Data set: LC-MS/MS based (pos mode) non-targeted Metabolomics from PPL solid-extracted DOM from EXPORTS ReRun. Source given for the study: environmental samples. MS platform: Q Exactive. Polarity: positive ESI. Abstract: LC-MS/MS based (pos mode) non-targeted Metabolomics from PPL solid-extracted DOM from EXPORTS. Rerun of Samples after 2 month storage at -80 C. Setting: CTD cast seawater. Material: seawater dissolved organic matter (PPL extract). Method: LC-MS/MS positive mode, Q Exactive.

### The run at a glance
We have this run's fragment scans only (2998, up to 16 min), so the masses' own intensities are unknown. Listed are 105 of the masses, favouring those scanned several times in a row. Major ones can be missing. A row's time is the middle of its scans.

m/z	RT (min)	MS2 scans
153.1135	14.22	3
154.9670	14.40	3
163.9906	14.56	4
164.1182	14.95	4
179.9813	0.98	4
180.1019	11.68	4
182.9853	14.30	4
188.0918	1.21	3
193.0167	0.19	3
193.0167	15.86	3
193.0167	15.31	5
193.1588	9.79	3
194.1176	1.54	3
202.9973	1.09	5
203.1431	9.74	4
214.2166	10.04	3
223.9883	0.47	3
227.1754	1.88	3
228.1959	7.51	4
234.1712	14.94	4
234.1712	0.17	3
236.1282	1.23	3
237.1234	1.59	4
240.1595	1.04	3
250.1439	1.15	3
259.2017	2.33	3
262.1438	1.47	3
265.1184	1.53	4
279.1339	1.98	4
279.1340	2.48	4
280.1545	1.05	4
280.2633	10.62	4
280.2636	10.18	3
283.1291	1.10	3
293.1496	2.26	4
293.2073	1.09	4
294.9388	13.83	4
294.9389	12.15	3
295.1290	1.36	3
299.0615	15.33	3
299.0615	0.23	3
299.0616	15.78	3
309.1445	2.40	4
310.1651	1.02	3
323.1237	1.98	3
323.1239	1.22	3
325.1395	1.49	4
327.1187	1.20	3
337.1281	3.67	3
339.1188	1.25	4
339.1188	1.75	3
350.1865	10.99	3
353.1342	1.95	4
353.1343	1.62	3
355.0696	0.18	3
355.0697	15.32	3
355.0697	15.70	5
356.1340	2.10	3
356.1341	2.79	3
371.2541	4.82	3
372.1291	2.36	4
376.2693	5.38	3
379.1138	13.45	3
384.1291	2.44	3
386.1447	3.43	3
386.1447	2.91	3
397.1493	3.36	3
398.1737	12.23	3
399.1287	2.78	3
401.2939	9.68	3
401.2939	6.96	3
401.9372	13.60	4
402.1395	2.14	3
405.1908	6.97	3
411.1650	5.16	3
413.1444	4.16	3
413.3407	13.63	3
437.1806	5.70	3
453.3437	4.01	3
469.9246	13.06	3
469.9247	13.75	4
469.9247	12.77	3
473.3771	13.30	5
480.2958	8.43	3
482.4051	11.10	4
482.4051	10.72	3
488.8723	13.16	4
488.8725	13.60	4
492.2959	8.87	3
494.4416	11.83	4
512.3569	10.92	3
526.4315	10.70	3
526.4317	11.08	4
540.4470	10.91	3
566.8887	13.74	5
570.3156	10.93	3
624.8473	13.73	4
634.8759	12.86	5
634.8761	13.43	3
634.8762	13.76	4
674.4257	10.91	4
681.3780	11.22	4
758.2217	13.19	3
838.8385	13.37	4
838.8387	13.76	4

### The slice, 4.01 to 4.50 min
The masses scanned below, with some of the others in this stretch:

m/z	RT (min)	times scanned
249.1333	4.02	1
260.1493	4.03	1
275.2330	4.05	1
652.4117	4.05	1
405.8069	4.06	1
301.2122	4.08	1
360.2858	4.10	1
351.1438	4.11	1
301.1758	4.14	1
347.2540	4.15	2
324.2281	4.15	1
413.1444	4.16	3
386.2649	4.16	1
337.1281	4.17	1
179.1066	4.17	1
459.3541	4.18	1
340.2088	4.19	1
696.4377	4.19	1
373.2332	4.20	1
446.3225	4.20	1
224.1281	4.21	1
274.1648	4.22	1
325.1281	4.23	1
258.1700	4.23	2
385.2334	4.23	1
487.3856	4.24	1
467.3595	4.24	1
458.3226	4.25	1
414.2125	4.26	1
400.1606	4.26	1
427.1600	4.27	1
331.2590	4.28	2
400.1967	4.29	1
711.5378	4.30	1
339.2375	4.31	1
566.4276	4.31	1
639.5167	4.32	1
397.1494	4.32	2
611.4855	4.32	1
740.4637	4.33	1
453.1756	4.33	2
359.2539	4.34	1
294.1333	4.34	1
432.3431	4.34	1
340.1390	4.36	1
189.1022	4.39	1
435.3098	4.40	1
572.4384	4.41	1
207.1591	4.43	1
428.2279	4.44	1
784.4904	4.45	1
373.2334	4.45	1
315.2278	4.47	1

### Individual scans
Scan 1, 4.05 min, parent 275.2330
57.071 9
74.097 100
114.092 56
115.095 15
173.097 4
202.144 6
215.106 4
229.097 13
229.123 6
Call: [M+NH4]+ of C14H27NO3; a weak lead is 6-(octanoylamino)hexanoic acid, CCCCCCCC(=O)NCCCCCC(=O)O or something close to it.
Chance of each structure for C14H27NO3 [M+NH4]+: 6-(octanoylamino)hexanoic acid, CCCCCCCC(=O)NCCCCCC(=O)O (18%) | 7-(heptylamino)-7-oxoheptanoic acid, CCCCCCCNC(=O)CCCCCC(=O)O (4%) | something else (78%)
Assigned peaks: 57.071 C4H9+ | 74.097 C4H12N+ | 114.092 C6H12NO+ | 202.144 C10H20NO3+

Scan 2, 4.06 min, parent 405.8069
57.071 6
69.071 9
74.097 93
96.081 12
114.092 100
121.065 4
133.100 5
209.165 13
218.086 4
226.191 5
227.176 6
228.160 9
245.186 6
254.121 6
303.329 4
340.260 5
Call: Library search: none. No formula scored well. By mass alone: 114.092 C6H12NO+, 96.081 C6H10N+, 74.097 C4H12N+, 57.071 C4H9+.

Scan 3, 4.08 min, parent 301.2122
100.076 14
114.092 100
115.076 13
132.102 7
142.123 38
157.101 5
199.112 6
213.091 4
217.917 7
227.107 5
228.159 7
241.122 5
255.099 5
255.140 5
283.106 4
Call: C15H29N2O4+; most likely C15H28N2O4 as [M+H]+. No structure assigned.
Assigned peaks: 100.076 C5H10NO+ | 114.092 C6H12NO+ | 115.076 C6H11O2+ | 132.102 C6H14NO2+ | 142.123 C8H16NO+ | 157.101 C12H13+ | 228.159 C12H22NO3+

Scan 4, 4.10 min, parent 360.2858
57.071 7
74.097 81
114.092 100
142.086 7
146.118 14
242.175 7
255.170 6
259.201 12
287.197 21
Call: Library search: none. Tentative formulas, best first: C18H38N3O4+, score 0.46. By mass alone: 146.118 C7H16NO2+, 114.092 C6H12NO+, 74.097 C4H12N+.

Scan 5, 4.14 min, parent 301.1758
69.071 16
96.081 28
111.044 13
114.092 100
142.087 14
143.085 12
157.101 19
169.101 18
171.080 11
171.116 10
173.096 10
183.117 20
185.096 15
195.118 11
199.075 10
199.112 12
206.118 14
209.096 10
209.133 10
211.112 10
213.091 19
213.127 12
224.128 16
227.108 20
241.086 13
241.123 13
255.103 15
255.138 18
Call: Tentative composition C14H25N2O5+. Another ion of the same compound would help confirm this.
Assigned peaks: 69.071 C5H9+ | 96.081 C6H10N+ | 111.044 C6H7O2+ | 114.092 C6H12NO+ | 142.087 C7H12NO2+ | 143.085 C11H11+ | 157.101 C12H13+ | 169.101 C13H13+ | 171.080 C12H11O+ | 173.096 C12H13O+ | 185.096 C13H13O+ | 206.118 C12H16NO2+ | 224.128 C12H18NO3+

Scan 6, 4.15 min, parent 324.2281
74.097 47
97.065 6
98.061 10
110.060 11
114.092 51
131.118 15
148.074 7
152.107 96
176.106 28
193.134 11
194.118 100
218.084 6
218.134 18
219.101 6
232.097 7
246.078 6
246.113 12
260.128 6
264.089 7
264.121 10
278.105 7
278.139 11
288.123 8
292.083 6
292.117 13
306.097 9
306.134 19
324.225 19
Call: C17H30N3O3+; most likely C17H29N3O3 as [M+H]+. No structure assigned.
Assigned peaks: 74.097 C4H12N+ | 97.065 C6H9O+ | 98.061 C5H8NO+ | 110.060 C6H8NO+ | 114.092 C6H12NO+ | 131.118 C6H15N2O+ | 152.107 C9H14NO+ | 193.134 C11H17N2O+ | 194.118 C11H16NO2+

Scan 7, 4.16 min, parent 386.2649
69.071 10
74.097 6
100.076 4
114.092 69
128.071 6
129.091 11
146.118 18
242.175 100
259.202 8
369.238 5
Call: C19H36N3O5+; most likely C19H35N3O5 as [M+H]+. No structure assigned. Class: Fatty Acyls.
Chance of each structure for C19H35N3O5 [M+H]+: COC(=O)CCCCCNC(=O)CCCCCNC(=O)CCCCC(N)=O (in silico) (11%) | something else (89%)
Assigned peaks: 69.071 C5H9+ | 74.097 C4H12N+ | 100.076 C5H10NO+ | 114.092 C6H12NO+ | 128.071 C6H10NO2+ | 129.091 C7H13O2+ | 146.118 C7H16NO2+ | 242.175 C13H24NO3+ | 259.202 C13H27N2O3+

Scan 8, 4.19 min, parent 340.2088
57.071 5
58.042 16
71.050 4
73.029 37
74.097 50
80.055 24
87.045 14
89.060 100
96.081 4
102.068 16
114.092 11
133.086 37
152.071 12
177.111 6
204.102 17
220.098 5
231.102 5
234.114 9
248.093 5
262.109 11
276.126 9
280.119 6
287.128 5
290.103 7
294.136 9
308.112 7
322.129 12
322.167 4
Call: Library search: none. No formula scored well. By mass alone: 133.086 C6H13O3+, 114.092 C6H12NO+, 89.060 C4H9O2+, 87.045 C4H7O2+, 74.097 C4H12N+, 73.029 C3H5O2+. Commonly read as 133.086 (polyethylene glycol unit), 89.060 (polyethylene glycol unit), though other structures fit.

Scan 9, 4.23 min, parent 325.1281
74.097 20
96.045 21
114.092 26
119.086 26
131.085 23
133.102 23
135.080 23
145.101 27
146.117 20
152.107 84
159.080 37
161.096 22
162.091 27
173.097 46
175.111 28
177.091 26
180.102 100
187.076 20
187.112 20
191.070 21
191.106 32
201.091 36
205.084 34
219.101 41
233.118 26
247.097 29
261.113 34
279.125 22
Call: C16H21O7+; most likely C16H20O7 as [M+H]+. No structure assigned.
Assigned peaks: 119.086 C9H11+ | 131.085 C10H11+ | 133.102 C10H13+ | 135.080 C9H11O+ | 145.101 C11H13+ | 159.080 C11H11O+ | 161.096 C11H13O+ | 173.097 C12H13O+ | 177.091 C11H13O2+ | 187.076 C12H11O2+ | 187.112 C13H15O+ | 191.070 C11H11O3+ | 233.118 C14H17O3+ | 247.097 C14H15O4+ | 261.113 C15H17O4+

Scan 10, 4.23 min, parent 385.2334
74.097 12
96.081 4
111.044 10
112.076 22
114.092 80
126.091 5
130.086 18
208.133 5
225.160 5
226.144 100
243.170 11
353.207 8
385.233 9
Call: Tentative composition C19H33N2O6+.
Assigned peaks: 74.097 C4H12N+ | 96.081 C6H10N+ | 111.044 C6H7O2+ | 112.076 C6H10NO+ | 114.092 C6H12NO+ | 126.091 C7H12NO+ | 130.086 C6H12NO2+ | 208.133 C12H18NO2+ | 225.160 C12H21N2O2+ | 226.144 C12H20NO3+ | 385.233 precursor

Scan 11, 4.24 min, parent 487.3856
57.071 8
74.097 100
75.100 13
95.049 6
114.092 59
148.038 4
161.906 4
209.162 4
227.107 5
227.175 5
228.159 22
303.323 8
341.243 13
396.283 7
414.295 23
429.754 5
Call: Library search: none. Tentative formulas, best first: C25H51N4O5+, score 0.09. By mass alone: 114.092 C6H12NO+, 95.049 C6H7O+, 74.097 C4H12N+.

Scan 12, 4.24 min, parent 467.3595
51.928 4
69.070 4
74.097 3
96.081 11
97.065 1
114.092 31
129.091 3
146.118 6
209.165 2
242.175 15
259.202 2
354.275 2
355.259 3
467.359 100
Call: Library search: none. Tentative formulas, best first: C25H47N4O4+, score 0.40. By mass alone: 146.118 C7H16NO2+, 129.091 C7H13O2+, 114.092 C6H12NO+, 96.081 C6H10N+, 74.097 C4H12N+, 69.070 C5H9+.

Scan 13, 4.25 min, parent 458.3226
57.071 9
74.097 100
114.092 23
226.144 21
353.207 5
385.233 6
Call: C23H44N3O6+; most likely C23H43N3O6 as [M+H]+. No structure assigned.
Assigned peaks: 57.071 C4H9+ | 74.097 C4H12N+ | 114.092 C6H12NO+ | 226.144 C12H20NO3+

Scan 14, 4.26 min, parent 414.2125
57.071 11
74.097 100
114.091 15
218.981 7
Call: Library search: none. Tentative formulas, best first: C20H32NO8+, score 0.39. By mass alone: 114.091 C6H12NO+, 74.097 C4H12N+.

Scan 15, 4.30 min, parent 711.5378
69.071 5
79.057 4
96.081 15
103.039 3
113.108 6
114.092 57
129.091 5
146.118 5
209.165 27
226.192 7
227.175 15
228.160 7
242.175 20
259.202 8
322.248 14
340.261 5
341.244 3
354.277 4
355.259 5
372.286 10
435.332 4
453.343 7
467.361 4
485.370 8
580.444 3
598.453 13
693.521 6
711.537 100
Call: C37H71N6O7+; most likely C37H70N6O7 as [M+H]+. No structure assigned.
Chance of each structure for C37H70N6O7 [M+H]+: COC(=O)CCCCCNC(=O)CCCCCNC(=O)CCCCCNC(=O)CCCCCNC(=O)CCCCCNC(=O)CCCCCN (in silico) (17%) | something else (83%)
Assigned peaks: 69.071 C5H9+ | 96.081 C6H10N+ | 103.039 C4H7O3+ | 113.108 C6H13N2+ | 114.092 C6H12NO+ | 129.091 C7H13O2+ | 146.118 C7H16NO2+ | 209.165 C12H21N2O+ | 226.192 C12H24N3O+ | 227.175 C12H23N2O2+ | 228.160 C12H22NO3+ | 242.175 C13H24NO3+ | 259.202 C13H27N2O3+ | 322.248 C16H30N6O+• | 340.261 C18H34N3O3+ | 341.244 C18H33N2O4+ | 354.277 C19H36N3O3+ | 355.259 C19H35N2O4+ | 372.286 C19H38N3O4+ | 467.361 C25H47N4O4+ | 485.370 C25H49N4O5+ | 580.444 C31H58N5O5+ | 711.537 precursor

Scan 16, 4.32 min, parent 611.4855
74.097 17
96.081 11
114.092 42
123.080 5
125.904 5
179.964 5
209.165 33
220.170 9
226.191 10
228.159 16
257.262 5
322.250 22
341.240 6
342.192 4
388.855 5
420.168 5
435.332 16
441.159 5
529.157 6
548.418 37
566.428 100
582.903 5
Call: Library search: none. No formula scored well. By mass alone: 114.092 C6H12NO+, 96.081 C6H10N+, 74.097 C4H12N+.

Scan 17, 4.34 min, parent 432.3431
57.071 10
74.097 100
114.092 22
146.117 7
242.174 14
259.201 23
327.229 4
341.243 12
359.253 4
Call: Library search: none. Tentative formulas, best first: C22H46N3O5+, score 0.12. By mass alone: 114.092 C6H12NO+, 74.097 C4H12N+.

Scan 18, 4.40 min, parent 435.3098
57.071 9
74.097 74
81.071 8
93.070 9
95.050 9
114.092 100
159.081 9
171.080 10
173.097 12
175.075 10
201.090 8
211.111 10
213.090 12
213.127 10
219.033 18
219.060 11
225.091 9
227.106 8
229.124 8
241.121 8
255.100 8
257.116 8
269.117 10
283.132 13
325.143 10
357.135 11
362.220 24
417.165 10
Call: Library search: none. No formula scored well. By mass alone: 114.092 C6H12NO+, 95.050 C6H7O+, 93.070 C7H9+, 81.071 C6H9+, 74.097 C4H12N+.

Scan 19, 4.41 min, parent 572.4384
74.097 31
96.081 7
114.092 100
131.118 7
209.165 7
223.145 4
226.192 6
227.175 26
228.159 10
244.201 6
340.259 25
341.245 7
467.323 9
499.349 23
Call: Tentative composition C29H58N5O6+. Another ion of the same compound would help confirm this.
Assigned peaks: 74.097 C4H12N+ | 96.081 C6H10N+ | 114.092 C6H12NO+ | 131.118 C6H15N2O+ | 209.165 C12H21N2O+ | 223.145 C12H19N2O2+ | 226.192 C12H24N3O+ | 227.175 C12H23N2O2+ | 228.159 C12H22NO3+ | 341.245 C18H33N2O4+

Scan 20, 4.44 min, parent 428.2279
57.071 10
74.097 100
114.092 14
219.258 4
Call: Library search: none. No formula scored well. By mass alone: 114.092 C6H12NO+, 74.097 C4H12N+.

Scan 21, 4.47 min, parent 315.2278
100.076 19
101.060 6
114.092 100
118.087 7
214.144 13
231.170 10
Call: C16H31N2O4+; most likely C16H30N2O4 as [M+H]+. No structure assigned.
Assigned peaks: 100.076 C5H10NO+ | 101.060 C5H9O2+ | 114.092 C6H12NO+ | 118.087 C5H12NO2+ | 214.144 C11H20NO3+

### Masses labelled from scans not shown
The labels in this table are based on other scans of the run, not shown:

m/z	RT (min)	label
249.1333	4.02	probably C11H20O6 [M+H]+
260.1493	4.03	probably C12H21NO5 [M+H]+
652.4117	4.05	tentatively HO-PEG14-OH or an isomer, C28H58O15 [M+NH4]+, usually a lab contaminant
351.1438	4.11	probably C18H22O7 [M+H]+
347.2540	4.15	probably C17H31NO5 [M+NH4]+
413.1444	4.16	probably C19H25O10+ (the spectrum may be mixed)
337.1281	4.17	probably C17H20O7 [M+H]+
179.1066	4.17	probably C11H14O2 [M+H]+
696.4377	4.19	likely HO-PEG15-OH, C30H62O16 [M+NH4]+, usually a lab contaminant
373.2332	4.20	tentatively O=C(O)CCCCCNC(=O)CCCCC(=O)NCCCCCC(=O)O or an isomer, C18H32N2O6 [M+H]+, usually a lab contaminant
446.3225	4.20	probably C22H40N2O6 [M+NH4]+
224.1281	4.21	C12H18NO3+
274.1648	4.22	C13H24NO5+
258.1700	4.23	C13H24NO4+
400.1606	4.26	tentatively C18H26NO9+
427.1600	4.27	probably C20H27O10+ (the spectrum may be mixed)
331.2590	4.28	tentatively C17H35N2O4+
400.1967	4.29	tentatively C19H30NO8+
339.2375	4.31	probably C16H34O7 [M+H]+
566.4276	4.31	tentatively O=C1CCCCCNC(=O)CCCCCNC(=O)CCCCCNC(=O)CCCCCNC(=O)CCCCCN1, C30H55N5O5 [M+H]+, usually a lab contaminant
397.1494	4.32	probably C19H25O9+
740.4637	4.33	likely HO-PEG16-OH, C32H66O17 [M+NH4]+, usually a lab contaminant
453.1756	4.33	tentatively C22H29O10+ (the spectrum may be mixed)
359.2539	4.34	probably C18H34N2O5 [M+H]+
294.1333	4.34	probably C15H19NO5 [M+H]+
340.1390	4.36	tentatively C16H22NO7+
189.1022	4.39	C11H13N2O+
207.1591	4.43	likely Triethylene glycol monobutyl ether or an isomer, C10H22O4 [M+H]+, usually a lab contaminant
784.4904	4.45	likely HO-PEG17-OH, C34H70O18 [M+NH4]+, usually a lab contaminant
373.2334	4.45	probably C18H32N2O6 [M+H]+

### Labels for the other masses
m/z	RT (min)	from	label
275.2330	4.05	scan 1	tentatively 6-(octanoylamino)hexanoic acid or an isomer, C14H27NO3 [M+NH4]+
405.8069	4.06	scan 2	unassigned
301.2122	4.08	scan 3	probably C15H28N2O4 [M+H]+
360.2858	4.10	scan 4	unassigned
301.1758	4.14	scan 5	tentatively C14H25N2O5+
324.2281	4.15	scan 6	probably C17H29N3O3 [M+H]+
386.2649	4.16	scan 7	probably C19H35N3O5 [M+H]+
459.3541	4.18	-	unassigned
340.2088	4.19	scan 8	unassigned
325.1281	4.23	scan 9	probably C16H20O7 [M+H]+
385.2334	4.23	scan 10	tentatively C19H33N2O6+
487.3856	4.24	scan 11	unassigned
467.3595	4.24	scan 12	unassigned
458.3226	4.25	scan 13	probably C23H43N3O6 [M+H]+
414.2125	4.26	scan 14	unassigned
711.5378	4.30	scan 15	probably C37H70N6O7 [M+H]+
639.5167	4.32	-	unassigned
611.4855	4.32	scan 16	unassigned
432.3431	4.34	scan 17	unassigned
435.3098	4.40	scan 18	unassigned
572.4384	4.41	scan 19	tentatively C29H58N5O6+
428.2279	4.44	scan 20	unassigned
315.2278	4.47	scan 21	probably C16H30N2O4 [M+H]+